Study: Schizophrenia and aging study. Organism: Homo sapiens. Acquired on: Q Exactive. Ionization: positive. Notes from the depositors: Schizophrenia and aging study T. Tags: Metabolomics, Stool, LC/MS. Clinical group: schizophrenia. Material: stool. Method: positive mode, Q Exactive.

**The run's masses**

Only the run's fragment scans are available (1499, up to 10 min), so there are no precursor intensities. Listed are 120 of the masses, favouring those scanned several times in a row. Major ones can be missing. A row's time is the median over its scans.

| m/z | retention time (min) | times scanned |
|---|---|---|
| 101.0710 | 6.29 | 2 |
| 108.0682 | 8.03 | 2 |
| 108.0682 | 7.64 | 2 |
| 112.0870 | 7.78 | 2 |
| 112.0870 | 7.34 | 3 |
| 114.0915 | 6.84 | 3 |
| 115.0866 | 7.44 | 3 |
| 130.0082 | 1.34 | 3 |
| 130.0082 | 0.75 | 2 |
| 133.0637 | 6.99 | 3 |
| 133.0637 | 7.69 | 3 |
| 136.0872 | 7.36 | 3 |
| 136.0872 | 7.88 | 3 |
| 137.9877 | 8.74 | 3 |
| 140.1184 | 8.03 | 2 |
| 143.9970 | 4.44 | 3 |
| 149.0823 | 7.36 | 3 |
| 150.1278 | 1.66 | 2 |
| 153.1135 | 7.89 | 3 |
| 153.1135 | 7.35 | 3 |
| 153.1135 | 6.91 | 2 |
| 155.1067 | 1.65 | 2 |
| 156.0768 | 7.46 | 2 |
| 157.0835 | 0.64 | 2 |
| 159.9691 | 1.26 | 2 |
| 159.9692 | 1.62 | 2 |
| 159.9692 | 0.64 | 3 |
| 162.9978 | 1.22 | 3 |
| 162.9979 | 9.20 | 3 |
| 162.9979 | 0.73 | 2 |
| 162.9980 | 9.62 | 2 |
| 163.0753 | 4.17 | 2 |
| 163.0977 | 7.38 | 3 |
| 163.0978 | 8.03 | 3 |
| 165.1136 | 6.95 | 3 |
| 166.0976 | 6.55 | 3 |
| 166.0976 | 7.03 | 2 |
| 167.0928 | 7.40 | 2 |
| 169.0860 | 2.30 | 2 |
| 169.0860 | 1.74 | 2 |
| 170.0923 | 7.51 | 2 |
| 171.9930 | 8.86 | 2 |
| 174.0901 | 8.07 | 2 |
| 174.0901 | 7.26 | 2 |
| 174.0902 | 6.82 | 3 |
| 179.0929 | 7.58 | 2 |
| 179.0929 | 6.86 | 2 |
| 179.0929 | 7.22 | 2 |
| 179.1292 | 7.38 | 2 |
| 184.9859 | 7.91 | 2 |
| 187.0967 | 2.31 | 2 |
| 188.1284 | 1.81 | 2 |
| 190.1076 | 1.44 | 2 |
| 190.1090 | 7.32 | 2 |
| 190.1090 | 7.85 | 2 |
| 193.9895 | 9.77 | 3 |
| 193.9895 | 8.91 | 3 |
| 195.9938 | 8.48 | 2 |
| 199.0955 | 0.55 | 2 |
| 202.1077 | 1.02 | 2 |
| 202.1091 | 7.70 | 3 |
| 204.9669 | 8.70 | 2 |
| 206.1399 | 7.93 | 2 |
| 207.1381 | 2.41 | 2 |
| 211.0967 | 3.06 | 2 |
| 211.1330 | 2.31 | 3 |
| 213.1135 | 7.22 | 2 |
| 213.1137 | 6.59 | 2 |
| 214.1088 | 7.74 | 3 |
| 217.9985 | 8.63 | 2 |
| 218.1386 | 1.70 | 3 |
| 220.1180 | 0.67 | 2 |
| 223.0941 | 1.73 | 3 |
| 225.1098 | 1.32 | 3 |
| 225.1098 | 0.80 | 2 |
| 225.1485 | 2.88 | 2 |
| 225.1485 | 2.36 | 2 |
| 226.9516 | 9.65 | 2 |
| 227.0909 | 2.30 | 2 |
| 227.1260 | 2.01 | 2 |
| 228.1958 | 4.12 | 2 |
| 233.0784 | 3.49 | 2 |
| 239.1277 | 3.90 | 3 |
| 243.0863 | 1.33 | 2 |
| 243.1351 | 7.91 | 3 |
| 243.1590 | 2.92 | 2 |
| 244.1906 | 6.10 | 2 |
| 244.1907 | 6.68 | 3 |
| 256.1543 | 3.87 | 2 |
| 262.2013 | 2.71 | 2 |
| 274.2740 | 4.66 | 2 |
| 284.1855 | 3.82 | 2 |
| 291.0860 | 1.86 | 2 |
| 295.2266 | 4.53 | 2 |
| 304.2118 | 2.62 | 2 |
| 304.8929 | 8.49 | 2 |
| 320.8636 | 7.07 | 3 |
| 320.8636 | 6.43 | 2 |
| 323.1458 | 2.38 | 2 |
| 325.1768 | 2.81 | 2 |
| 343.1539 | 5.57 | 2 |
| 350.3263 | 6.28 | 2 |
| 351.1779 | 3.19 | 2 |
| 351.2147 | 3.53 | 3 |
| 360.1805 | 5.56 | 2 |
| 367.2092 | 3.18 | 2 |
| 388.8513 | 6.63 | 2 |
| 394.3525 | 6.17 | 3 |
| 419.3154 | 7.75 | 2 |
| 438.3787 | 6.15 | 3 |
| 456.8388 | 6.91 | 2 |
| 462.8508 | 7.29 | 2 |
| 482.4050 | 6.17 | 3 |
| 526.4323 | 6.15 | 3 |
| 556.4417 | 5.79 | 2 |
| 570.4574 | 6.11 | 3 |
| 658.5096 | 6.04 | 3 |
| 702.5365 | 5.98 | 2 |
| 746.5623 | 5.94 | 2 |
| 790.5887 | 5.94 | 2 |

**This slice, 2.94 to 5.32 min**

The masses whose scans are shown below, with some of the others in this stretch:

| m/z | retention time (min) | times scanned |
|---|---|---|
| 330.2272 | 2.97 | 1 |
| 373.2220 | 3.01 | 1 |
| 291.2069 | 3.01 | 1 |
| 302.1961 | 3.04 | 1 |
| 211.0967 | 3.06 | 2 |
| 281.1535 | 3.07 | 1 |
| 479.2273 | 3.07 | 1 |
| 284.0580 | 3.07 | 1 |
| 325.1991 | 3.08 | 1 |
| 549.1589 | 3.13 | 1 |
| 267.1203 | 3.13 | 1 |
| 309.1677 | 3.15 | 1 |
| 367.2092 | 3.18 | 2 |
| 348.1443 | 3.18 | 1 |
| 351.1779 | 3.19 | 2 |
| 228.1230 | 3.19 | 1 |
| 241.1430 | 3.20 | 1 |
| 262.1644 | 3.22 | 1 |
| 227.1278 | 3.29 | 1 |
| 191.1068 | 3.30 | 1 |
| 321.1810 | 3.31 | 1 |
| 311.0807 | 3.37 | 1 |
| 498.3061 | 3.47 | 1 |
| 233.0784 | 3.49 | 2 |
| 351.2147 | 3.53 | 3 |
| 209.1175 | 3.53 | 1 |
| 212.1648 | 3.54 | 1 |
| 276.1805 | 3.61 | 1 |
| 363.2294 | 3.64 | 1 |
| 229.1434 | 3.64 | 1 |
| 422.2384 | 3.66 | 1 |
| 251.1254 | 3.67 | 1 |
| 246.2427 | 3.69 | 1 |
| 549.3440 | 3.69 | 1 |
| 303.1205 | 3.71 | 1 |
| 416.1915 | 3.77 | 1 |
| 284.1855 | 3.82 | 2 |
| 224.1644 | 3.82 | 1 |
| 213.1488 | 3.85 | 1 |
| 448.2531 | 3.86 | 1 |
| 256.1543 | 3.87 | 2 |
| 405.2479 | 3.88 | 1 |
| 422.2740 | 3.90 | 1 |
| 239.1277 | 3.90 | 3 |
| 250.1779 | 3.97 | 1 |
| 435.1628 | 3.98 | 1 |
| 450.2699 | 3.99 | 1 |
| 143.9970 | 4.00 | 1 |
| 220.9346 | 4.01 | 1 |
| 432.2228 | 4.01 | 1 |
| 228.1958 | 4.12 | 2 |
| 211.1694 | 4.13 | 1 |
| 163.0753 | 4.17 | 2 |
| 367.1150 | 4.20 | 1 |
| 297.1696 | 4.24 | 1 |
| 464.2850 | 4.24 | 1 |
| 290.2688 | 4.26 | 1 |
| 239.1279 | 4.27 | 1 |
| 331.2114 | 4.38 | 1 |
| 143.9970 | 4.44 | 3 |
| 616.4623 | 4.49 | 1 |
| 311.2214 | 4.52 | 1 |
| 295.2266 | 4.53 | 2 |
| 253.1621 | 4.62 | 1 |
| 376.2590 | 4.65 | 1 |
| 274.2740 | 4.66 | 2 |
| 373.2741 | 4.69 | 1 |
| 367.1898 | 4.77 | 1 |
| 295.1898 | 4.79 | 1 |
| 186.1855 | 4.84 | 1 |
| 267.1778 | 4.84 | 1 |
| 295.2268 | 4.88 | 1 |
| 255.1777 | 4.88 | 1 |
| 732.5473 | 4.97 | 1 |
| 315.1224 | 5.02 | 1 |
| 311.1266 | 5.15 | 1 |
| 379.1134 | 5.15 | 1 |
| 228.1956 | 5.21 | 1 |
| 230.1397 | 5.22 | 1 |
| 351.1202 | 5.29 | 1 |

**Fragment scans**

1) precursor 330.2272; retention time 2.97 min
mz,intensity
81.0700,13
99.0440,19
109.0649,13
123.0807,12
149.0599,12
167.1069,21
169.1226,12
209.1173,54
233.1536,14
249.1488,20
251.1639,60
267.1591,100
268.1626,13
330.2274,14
Ion C17H32NO5+, likely [M+NH4]+ of C17H28O5; structure open.
Assigned peaks: 81.0700 C6H9+; 99.0440 C5H7O2+; 109.0649 C7H9O+; 123.0807 C8H11O+; 149.0599 C9H9O2+; 167.1069 C10H15O2+; 169.1226 C10H17O2+; 233.1536 C15H21O2+; 249.1488 C15H21O3+; 251.1639 C15H23O3+; 267.1591 C15H23O4+; 330.2274 C17H32NO5+ precursor
Possible structures for C17H28O5 [M+NH4]+ (probability): 0.22 Arteether, CCOC1OC2OC3(C)CCC4C(C)CCC(C1C)C24OO3; 0.78 none of these

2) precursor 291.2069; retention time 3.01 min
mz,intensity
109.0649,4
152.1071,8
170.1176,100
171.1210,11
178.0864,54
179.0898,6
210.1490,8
Tentative composition C17H27N2O2+. This scan alone may not settle the call.
Assigned peaks: 109.0649 C7H9O+; 152.1071 C9H14NO+; 170.1176 C9H16NO2+; 178.0864 C10H12NO2+; 210.1490 C12H20NO2+ loss of C5H7N

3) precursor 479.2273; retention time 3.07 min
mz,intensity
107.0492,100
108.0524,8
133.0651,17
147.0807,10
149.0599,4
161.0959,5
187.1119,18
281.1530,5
[M+H]+ of C25H34O9; a weak lead is OCC1OC(OC(CCc2ccc(O)cc2)CC(O)CCc2ccc(O)cc2)C(O)C(O)C1O or something close to it.
Assigned peaks: 107.0492 C7H7O+; 133.0651 C9H9O+; 147.0807 C10H11O+; 149.0599 C9H9O2+; 161.0959 C11H13O+; 187.1119 C13H15O+; 281.1530 C19H21O2+

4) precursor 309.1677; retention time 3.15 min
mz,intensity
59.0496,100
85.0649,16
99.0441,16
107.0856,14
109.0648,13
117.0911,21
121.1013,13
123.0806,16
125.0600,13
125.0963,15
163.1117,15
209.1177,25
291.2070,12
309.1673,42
Tentative composition C15H26NaO5+. Possibly formed in the source.
Assigned peaks: 59.0496 C3H7O+; 85.0649 C5H9O+; 99.0441 C5H7O2+; 107.0856 C8H11+; 109.0648 C7H9O+; 117.0911 C6H13O2+; 121.1013 C9H13+; 123.0806 C8H11O+; 125.0600 C7H9O2+; 125.0963 C8H13O+; 163.1117 C11H15O+; 209.1177 C12H17O3+; 309.1673 C15H26NaO5+ precursor

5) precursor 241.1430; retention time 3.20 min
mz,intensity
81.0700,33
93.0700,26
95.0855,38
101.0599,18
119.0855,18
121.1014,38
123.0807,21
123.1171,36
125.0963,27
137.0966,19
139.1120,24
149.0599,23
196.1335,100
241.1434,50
Tentative composition C13H21O4+.
Assigned peaks: 81.0700 C6H9+; 93.0700 C7H9+; 95.0855 C7H11+; 101.0599 C5H9O2+; 119.0855 C9H11+; 121.1014 C9H13+; 123.0807 C8H11O+; 123.1171 C9H15+; 125.0963 C8H13O+; 137.0966 C9H13O+; 139.1120 C9H15O+; 241.1434 C13H21O4+ precursor
Possible structures for C13H20O4 [M+H]+ (probability): 0.04 bis(prop-2-enyl) heptanedioate, C=CCOC(=O)CCCCCC(=O)OCC=C; 0.03 C#CCOC(=O)CCCCCCCCC(=O)O (in silico); 0.03 9-acetyloxynona-2,7-dienyl acetate, CC(=O)OCC=CCCCC=CCOC(C)=O; 0.90 none of these

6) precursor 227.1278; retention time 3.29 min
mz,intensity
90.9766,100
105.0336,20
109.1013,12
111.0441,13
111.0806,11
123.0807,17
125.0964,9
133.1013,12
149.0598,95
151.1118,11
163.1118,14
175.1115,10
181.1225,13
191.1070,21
Ion C12H19O4+, likely [M+H]+ of C12H18O4; structure open.
Assigned peaks: 105.0336 C7H5O+; 109.1013 C8H13+; 111.0441 C6H7O2+; 111.0806 C7H11O+; 123.0807 C8H11O+; 125.0964 C8H13O+; 133.1013 C10H13+ loss of C2H6O4; 149.0598 C9H9O2+; 151.1118 C10H15O+ loss of C2H4O3; 163.1118 C11H15O+ loss of CH2O2 + H2O; 181.1225 C11H17O2+ loss of CH2O2; 191.1070 C12H15O2+ loss of 2 H2O
Possible structures for C12H18O4 [M+H]+ (probability): 0.14 Senkyunolide N, CCCCC1OC(=O)C2=C1CCC(O)C2O; 0.86 none of these

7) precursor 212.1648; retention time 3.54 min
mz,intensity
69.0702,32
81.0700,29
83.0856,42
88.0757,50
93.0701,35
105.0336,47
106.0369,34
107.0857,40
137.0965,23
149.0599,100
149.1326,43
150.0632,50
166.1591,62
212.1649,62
Ion formula C12H22NO2+; adduct and structure open.
Assigned peaks: 69.0702 C5H9+; 81.0700 C6H9+; 83.0856 C6H11+; 88.0757 C4H10NO+; 93.0701 C7H9+; 105.0336 C7H5O+; 107.0857 C8H11+; 137.0965 C9H13O+ loss of C3H9NO; 149.1326 C11H17+ loss of CH5NO2; 166.1591 C11H20N+ loss of CH2O2; 212.1649 C12H22NO2+ precursor

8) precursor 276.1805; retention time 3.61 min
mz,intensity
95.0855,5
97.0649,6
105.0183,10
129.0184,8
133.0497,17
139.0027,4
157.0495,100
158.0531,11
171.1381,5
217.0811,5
Tentative composition C13H26NO5+. The call may need more than this one scan. Much of the strong signal is not assigned to this ion.

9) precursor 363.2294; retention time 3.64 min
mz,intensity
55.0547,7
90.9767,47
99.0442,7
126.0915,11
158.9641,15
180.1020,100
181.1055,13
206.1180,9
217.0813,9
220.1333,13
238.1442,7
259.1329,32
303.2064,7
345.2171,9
Small ions: 126.0915 C7H12NO+, 99.0442 C5H7O2+, 55.0547 C4H7+. No confident formula. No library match.

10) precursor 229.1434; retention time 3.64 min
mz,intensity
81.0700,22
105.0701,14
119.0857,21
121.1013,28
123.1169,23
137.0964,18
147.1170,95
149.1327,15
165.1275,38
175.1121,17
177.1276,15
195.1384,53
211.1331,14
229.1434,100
A weak lead: FA 12:2;O2, C12H20O4, [M+H]+.
Assigned peaks: 81.0700 C6H9+; 105.0701 C8H9+; 119.0857 C9H11+; 121.1013 C9H13+; 123.1169 C9H15+; 137.0964 C9H13O+ loss of C3H8O3; 147.1170 C11H15+; 149.1327 C11H17+ loss of CH4O4; 165.1275 C11H17O+ loss of CH2O2 + H2O; 175.1121 C12H15O+ loss of 3 H2O; 211.1331 C12H19O3+ loss of H2O; 229.1434 C12H21O4+ precursor

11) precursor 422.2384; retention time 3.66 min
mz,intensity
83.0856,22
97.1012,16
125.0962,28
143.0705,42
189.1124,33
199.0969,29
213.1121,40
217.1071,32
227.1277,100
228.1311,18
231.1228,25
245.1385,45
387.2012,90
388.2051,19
Tentative composition C19H36NO9+.
Assigned peaks: 83.0856 C6H11+; 97.1012 C7H13+; 125.0962 C8H13O+; 143.0705 C7H11O3+; 189.1124 C9H17O4+; 199.0969 C10H15O4+; 213.1121 C11H17O4+; 217.1071 C10H17O5+; 227.1277 C12H19O4+; 231.1228 C11H19O5+; 245.1385 C12H21O5+; 387.2012 C19H31O8+ loss of H2O + NH3

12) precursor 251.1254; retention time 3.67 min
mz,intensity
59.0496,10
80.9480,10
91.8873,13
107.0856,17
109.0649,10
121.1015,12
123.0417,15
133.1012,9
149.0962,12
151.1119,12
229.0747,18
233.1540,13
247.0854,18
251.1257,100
Elutes with scan 10, and together they fit one molecule, C12H20O4, as [M+H]+ there and [M+Na]+ here. So this ion is probably C12H20NaO4+.

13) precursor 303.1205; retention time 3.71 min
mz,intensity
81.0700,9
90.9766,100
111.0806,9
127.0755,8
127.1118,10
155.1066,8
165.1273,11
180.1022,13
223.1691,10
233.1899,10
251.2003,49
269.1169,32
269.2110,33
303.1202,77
Small ions: 165.1273 C11H17O+, 155.1066 C9H15O2+, 127.1118 C8H15O+, 127.0755 C7H11O2+, 111.0806 C7H11O+, 81.0700 C6H9+. No confident formula. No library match.

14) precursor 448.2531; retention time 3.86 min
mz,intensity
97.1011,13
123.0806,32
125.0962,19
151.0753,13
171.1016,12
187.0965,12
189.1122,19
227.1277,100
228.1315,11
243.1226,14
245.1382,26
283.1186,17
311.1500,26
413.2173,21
Tentative composition C21H38NO9+.
Assigned peaks: 97.1011 C7H13+; 123.0806 C8H11O+; 125.0962 C8H13O+; 151.0753 C9H11O2+; 171.1016 C9H15O3+; 187.0965 C9H15O4+; 189.1122 C9H17O4+; 227.1277 C12H19O4+; 243.1226 C12H19O5+; 245.1382 C12H21O5+; 413.2173 C21H33O8+ loss of H2O + NH3

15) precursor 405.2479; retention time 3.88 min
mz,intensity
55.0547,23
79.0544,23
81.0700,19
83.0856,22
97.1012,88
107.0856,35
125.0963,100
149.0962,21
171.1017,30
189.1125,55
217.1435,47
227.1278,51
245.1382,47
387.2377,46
Tentative composition C20H37O8+.
Assigned peaks: 55.0547 C4H7+; 79.0544 C6H7+; 81.0700 C6H9+; 83.0856 C6H11+; 97.1012 C7H13+; 107.0856 C8H11+; 125.0963 C8H13O+; 149.0962 C10H13O+; 171.1017 C9H15O3+; 189.1125 C9H17O4+; 217.1435 C11H21O4+; 227.1278 C12H19O4+; 245.1382 C12H21O5+; 387.2377 C20H35O7+ loss of H2O

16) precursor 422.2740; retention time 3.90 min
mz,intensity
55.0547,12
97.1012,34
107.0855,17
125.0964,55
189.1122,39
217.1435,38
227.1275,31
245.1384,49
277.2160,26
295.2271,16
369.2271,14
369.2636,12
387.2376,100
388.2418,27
Tentative composition C20H40NO8+.
Assigned peaks: 55.0547 C4H7+; 97.1012 C7H13+; 107.0855 C8H11+; 125.0964 C8H13O+; 189.1122 C9H17O4+; 217.1435 C11H21O4+; 227.1275 C12H19O4+; 245.1384 C12H21O5+; 277.2160 C18H29O2+; 295.2271 C18H31O3+; 369.2271 C20H33O6+ loss of 2 H2O + NH3; 387.2376 C20H35O7+ loss of H2O + NH3

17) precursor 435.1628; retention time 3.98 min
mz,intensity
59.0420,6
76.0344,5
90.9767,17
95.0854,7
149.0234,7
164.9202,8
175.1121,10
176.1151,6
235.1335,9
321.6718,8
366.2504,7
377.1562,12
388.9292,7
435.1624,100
Tentative composition C20H28NaO9+. This scan alone may not settle the call.

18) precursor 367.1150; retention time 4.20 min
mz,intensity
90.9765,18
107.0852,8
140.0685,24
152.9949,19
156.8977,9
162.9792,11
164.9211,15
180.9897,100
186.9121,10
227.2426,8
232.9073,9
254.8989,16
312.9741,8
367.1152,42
Small ions: 107.0852 C8H11+. Tentative formulas, best first: C14H24O9P+, score 0.11. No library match.

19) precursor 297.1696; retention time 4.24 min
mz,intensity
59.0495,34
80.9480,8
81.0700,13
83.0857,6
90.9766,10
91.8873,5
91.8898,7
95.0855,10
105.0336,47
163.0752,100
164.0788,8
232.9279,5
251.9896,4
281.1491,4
Ion C16H25O5+, likely [M+H]+ of C16H24O5; structure open.
Assigned peaks: 59.0495 C3H7O+; 81.0700 C6H9+; 83.0857 C6H11+; 95.0855 C7H11+; 105.0336 C7H5O+; 163.0752 C10H11O2+

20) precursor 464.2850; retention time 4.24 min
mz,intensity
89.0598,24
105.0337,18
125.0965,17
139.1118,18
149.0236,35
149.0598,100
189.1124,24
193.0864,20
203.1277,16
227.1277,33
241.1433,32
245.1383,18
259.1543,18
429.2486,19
Tentative composition C22H42NO9+.
Assigned peaks: 89.0598 C4H9O2+; 105.0337 C7H5O+; 125.0965 C8H13O+; 139.1118 C9H15O+; 149.0236 C8H5O3+; 149.0598 C9H9O2+; 189.1124 C9H17O4+; 193.0864 C11H13O3+; 203.1277 C10H19O4+; 227.1277 C12H19O4+; 241.1433 C13H21O4+; 245.1383 C12H21O5+; 259.1543 C13H23O5+; 429.2486 C22H37O8+ loss of H2O + NH3

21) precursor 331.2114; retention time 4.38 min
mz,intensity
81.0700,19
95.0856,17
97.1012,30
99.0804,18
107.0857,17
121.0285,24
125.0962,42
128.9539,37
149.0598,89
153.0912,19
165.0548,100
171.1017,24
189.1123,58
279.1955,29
Ion C17H31O6+, likely [M+H]+ of C17H30O6; structure open.
Assigned peaks: 81.0700 C6H9+; 95.0856 C7H11+; 97.1012 C7H13+; 99.0804 C6H11O+; 107.0857 C8H11+; 121.0285 C7H5O2+; 125.0962 C8H13O+; 149.0598 C9H9O2+; 153.0912 C9H13O2+; 165.0548 C9H9O3+; 171.1017 C9H15O3+; 189.1123 C9H17O4+

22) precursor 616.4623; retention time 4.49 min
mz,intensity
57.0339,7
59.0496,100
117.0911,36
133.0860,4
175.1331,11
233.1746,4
Likely PPG (10), CC(O)COC(C)COC(C)COC(C)COC(C)COC(C)COC(C)COC(C)COC(C)COC(C)CO (C30H62O11, [M+NH4]+). Class: Organooxygen compounds.
Assigned peaks: 57.0339 C3H5O+; 59.0496 C3H7O+; 117.0911 C6H13O2+; 133.0860 C6H13O3+; 175.1331 C9H19O3+; 233.1746 C12H25O4+
Possible structures for C30H62O11 [M+NH4]+ (probability): 0.80 PPG (10), CC(O)COC(C)COC(C)COC(C)COC(C)COC(C)COC(C)COC(C)COC(C)COC(C)CO; 0.06 CC(O)COC(C)COC(C)COC(C)COC(C)COCC(C)OCC(C)OCC(C)OCC(C)OCC(C)O; 0.14 none of these

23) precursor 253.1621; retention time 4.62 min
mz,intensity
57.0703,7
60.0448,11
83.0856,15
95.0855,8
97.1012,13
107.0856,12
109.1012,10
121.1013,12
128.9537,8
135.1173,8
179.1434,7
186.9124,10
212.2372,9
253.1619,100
Tentative composition C15H25OS+.
Assigned peaks: 57.0703 C4H9+; 83.0856 C6H11+; 95.0855 C7H11+; 97.1012 C7H13+; 107.0856 C8H11+; 109.1012 C8H13+; 121.1013 C9H13+; 135.1173 C10H15+; 179.1434 C12H19O+ loss of C3H6S; 253.1619 C15H25OS+ precursor

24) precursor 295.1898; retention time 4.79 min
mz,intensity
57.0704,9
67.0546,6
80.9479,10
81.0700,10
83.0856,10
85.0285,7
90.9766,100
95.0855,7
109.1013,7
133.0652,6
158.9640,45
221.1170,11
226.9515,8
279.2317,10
Tentative composition C17H27O4+. This scan alone may not settle the call. Much of the strong signal is not assigned to this ion.

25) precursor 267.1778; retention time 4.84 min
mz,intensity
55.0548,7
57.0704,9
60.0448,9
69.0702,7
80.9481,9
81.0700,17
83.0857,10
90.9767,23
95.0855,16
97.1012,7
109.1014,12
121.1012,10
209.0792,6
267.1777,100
Small ions: 121.1012 C9H13+, 109.1014 C8H13+, 97.1012 C7H13+, 95.0855 C7H11+, 83.0857 C6H11+, 81.0700 C6H9+, 69.0702 C5H9+, 60.0448 C2H6NO+, 57.0704 C4H9+, 55.0548 C4H7+. No confident formula. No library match.

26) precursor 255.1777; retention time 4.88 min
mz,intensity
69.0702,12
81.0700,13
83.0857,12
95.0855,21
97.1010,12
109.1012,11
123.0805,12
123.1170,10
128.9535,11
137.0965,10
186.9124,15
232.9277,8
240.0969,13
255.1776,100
Small ions: 137.0965 C9H13O+, 123.1170 C9H15+, 123.0805 C8H11O+, 109.1012 C8H13+, 97.1010 C7H13+, 95.0855 C7H11+, 83.0857 C6H11+, 81.0700 C6H9+, 69.0702 C5H9+. No confident formula. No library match.

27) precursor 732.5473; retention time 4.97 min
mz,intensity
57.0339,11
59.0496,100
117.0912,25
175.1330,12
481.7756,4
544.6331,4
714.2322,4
Small ions: 117.0912 C6H13O2+, 59.0496 C3H7O+, 57.0339 C3H5O+. No confident formula. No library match.

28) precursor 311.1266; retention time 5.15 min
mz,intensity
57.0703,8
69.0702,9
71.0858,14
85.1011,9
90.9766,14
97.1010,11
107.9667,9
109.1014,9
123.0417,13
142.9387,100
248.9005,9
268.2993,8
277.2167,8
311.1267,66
Small ions: 109.1014 C8H13+, 97.1010 C7H13+, 85.1011 C6H13+, 71.0858 C5H11+, 69.0702 C5H9+, 57.0703 C4H9+. No confident formula. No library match.

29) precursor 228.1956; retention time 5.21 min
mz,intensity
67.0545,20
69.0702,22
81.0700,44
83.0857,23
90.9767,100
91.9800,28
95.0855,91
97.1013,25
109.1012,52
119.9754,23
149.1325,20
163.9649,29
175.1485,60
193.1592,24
Ion formula C13H26NO2+; adduct and structure open.
Assigned peaks: 67.0545 C5H7+; 69.0702 C5H9+; 81.0700 C6H9+; 83.0857 C6H11+; 95.0855 C7H11+; 97.1013 C7H13+; 109.1012 C8H13+; 149.1325 C11H17+; 175.1485 C13H19+ loss of 2 H2O + NH3; 193.1592 C13H21O+ loss of H2O + NH3

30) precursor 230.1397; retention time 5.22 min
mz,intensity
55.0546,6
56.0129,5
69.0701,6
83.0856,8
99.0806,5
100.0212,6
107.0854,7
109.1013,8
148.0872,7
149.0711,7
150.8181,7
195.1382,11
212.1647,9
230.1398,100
Tentative composition C12H16N5+. The call may need more than this one scan.

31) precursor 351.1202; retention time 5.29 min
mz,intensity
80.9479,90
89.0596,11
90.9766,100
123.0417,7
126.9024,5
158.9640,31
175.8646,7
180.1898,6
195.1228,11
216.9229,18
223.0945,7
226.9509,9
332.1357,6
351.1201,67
Ion formula C19H20NaO5+; adduct and structure open. This ion alone may not settle the call. Much of the strong signal is not assigned to this ion.

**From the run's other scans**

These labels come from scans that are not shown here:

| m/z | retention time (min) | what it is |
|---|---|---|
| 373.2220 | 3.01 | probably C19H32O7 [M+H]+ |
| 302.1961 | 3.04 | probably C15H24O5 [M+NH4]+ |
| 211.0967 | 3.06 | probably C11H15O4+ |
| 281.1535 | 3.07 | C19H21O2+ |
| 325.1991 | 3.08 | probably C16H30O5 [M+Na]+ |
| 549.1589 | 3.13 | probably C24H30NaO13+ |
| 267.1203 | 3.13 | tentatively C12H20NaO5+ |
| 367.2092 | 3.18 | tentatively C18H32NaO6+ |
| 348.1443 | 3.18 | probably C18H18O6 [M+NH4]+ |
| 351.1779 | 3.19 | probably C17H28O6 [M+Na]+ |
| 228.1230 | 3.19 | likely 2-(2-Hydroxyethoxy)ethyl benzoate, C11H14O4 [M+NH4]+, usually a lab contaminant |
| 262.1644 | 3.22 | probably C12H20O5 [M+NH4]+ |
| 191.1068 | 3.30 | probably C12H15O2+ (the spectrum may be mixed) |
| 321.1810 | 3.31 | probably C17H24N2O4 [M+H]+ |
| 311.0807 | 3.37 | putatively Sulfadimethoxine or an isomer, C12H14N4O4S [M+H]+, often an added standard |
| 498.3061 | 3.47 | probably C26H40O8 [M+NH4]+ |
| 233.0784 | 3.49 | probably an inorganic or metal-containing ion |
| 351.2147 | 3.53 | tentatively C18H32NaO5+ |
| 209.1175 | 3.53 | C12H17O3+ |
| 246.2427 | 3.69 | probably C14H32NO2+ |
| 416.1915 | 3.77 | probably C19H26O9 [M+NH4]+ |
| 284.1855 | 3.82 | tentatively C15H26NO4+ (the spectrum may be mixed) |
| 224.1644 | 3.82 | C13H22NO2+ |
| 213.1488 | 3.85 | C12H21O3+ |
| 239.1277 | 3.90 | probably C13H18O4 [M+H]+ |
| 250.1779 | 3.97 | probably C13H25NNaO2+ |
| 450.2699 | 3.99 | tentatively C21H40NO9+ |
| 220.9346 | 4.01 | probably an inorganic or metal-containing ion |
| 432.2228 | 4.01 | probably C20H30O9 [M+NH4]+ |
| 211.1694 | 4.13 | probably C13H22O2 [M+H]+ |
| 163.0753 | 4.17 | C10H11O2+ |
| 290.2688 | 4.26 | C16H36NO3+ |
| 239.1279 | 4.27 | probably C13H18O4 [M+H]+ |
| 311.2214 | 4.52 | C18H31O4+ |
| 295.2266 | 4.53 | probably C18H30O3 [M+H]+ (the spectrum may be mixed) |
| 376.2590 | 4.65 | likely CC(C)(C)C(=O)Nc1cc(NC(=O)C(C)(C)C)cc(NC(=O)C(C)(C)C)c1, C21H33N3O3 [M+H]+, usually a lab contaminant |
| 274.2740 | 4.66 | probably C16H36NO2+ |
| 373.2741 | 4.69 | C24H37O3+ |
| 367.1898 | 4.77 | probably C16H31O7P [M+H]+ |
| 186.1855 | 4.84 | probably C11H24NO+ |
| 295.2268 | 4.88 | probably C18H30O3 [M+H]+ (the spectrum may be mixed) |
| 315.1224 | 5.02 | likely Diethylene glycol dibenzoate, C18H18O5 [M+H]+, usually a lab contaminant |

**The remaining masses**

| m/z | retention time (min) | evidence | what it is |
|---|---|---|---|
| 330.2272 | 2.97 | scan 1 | probably C17H28O5 [M+NH4]+ |
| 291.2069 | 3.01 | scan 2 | tentatively C17H27N2O2+ |
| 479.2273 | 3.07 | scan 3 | tentatively OCC1OC(OC(CCc2ccc(O)cc2)CC(O)CCc2ccc(O)cc2)C(O)C(O)C1O or an isomer, C25H34O9 [M+H]+ |
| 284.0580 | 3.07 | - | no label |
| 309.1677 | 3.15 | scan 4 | tentatively C15H26NaO5+ |
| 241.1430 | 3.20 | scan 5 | tentatively C13H21O4+ |
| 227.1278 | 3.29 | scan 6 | probably C12H18O4 [M+H]+ |
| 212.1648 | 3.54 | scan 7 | C12H22NO2+ |
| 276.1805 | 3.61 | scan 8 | tentatively C13H26NO5+ (the spectrum may be mixed) |
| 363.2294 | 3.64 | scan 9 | no label |
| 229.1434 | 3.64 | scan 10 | tentatively FA 12:2;O2, C12H20O4 [M+H]+ |
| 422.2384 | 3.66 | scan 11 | tentatively C19H36NO9+ |
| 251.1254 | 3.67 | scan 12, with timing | probably [M+Na]+ of the molecule that gives 229.1434 (tentatively FA 12:2;O2) |
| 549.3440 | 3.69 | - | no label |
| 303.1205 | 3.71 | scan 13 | no label |
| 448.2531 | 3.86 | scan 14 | tentatively C21H38NO9+ |
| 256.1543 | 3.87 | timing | probably [M+NH4]+ of the molecule that gives 239.1277 (C13H18O4) |
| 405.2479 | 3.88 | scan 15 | tentatively C20H37O8+ |
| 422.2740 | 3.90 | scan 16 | tentatively C20H40NO8+ |
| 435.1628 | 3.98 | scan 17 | tentatively C20H28NaO9+ |
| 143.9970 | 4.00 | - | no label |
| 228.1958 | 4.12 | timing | probably [M+NH4]+ of the molecule that gives 211.1694 (C13H22O2) |
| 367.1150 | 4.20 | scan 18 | no label |
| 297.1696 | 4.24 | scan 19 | probably C16H24O5 [M+H]+ |
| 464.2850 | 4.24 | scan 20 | tentatively C22H42NO9+ |
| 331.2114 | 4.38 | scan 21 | probably C17H30O6 [M+H]+ |
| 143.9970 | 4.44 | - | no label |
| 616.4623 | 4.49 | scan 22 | likely PPG (10), C30H62O11 [M+NH4]+, usually a lab contaminant |
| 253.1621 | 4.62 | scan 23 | tentatively C15H25OS+ |
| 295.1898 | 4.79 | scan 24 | tentatively C17H27O4+ (the spectrum may be mixed) |
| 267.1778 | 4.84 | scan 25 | no label |
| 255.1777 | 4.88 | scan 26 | no label |
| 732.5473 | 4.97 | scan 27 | no label |
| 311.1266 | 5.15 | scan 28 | no label |
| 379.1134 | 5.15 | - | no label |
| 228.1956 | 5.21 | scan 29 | C13H26NO2+ |
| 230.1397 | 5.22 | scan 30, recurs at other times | tentatively C12H16N5+ (perhaps background, or a peak's tail) |
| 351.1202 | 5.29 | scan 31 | probably C19H20NaO5+ (the spectrum may be mixed) |

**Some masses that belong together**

- At 3.64 min, 2 masses probably come from one molecule, tentatively FA 12:2;O2 (C12H20O4): 229.1434 [M+H]+ and 251.1254 [M+Na]+.
- At 3.90 min, 2 masses probably come from one molecule, C13H18O4: 239.1277 [M+H]+ and 256.1543 [M+NH4]+.
- At 4.13 min, 2 masses probably come from one molecule, C13H22O2: 211.1694 [M+H]+ and 228.1958 [M+NH4]+.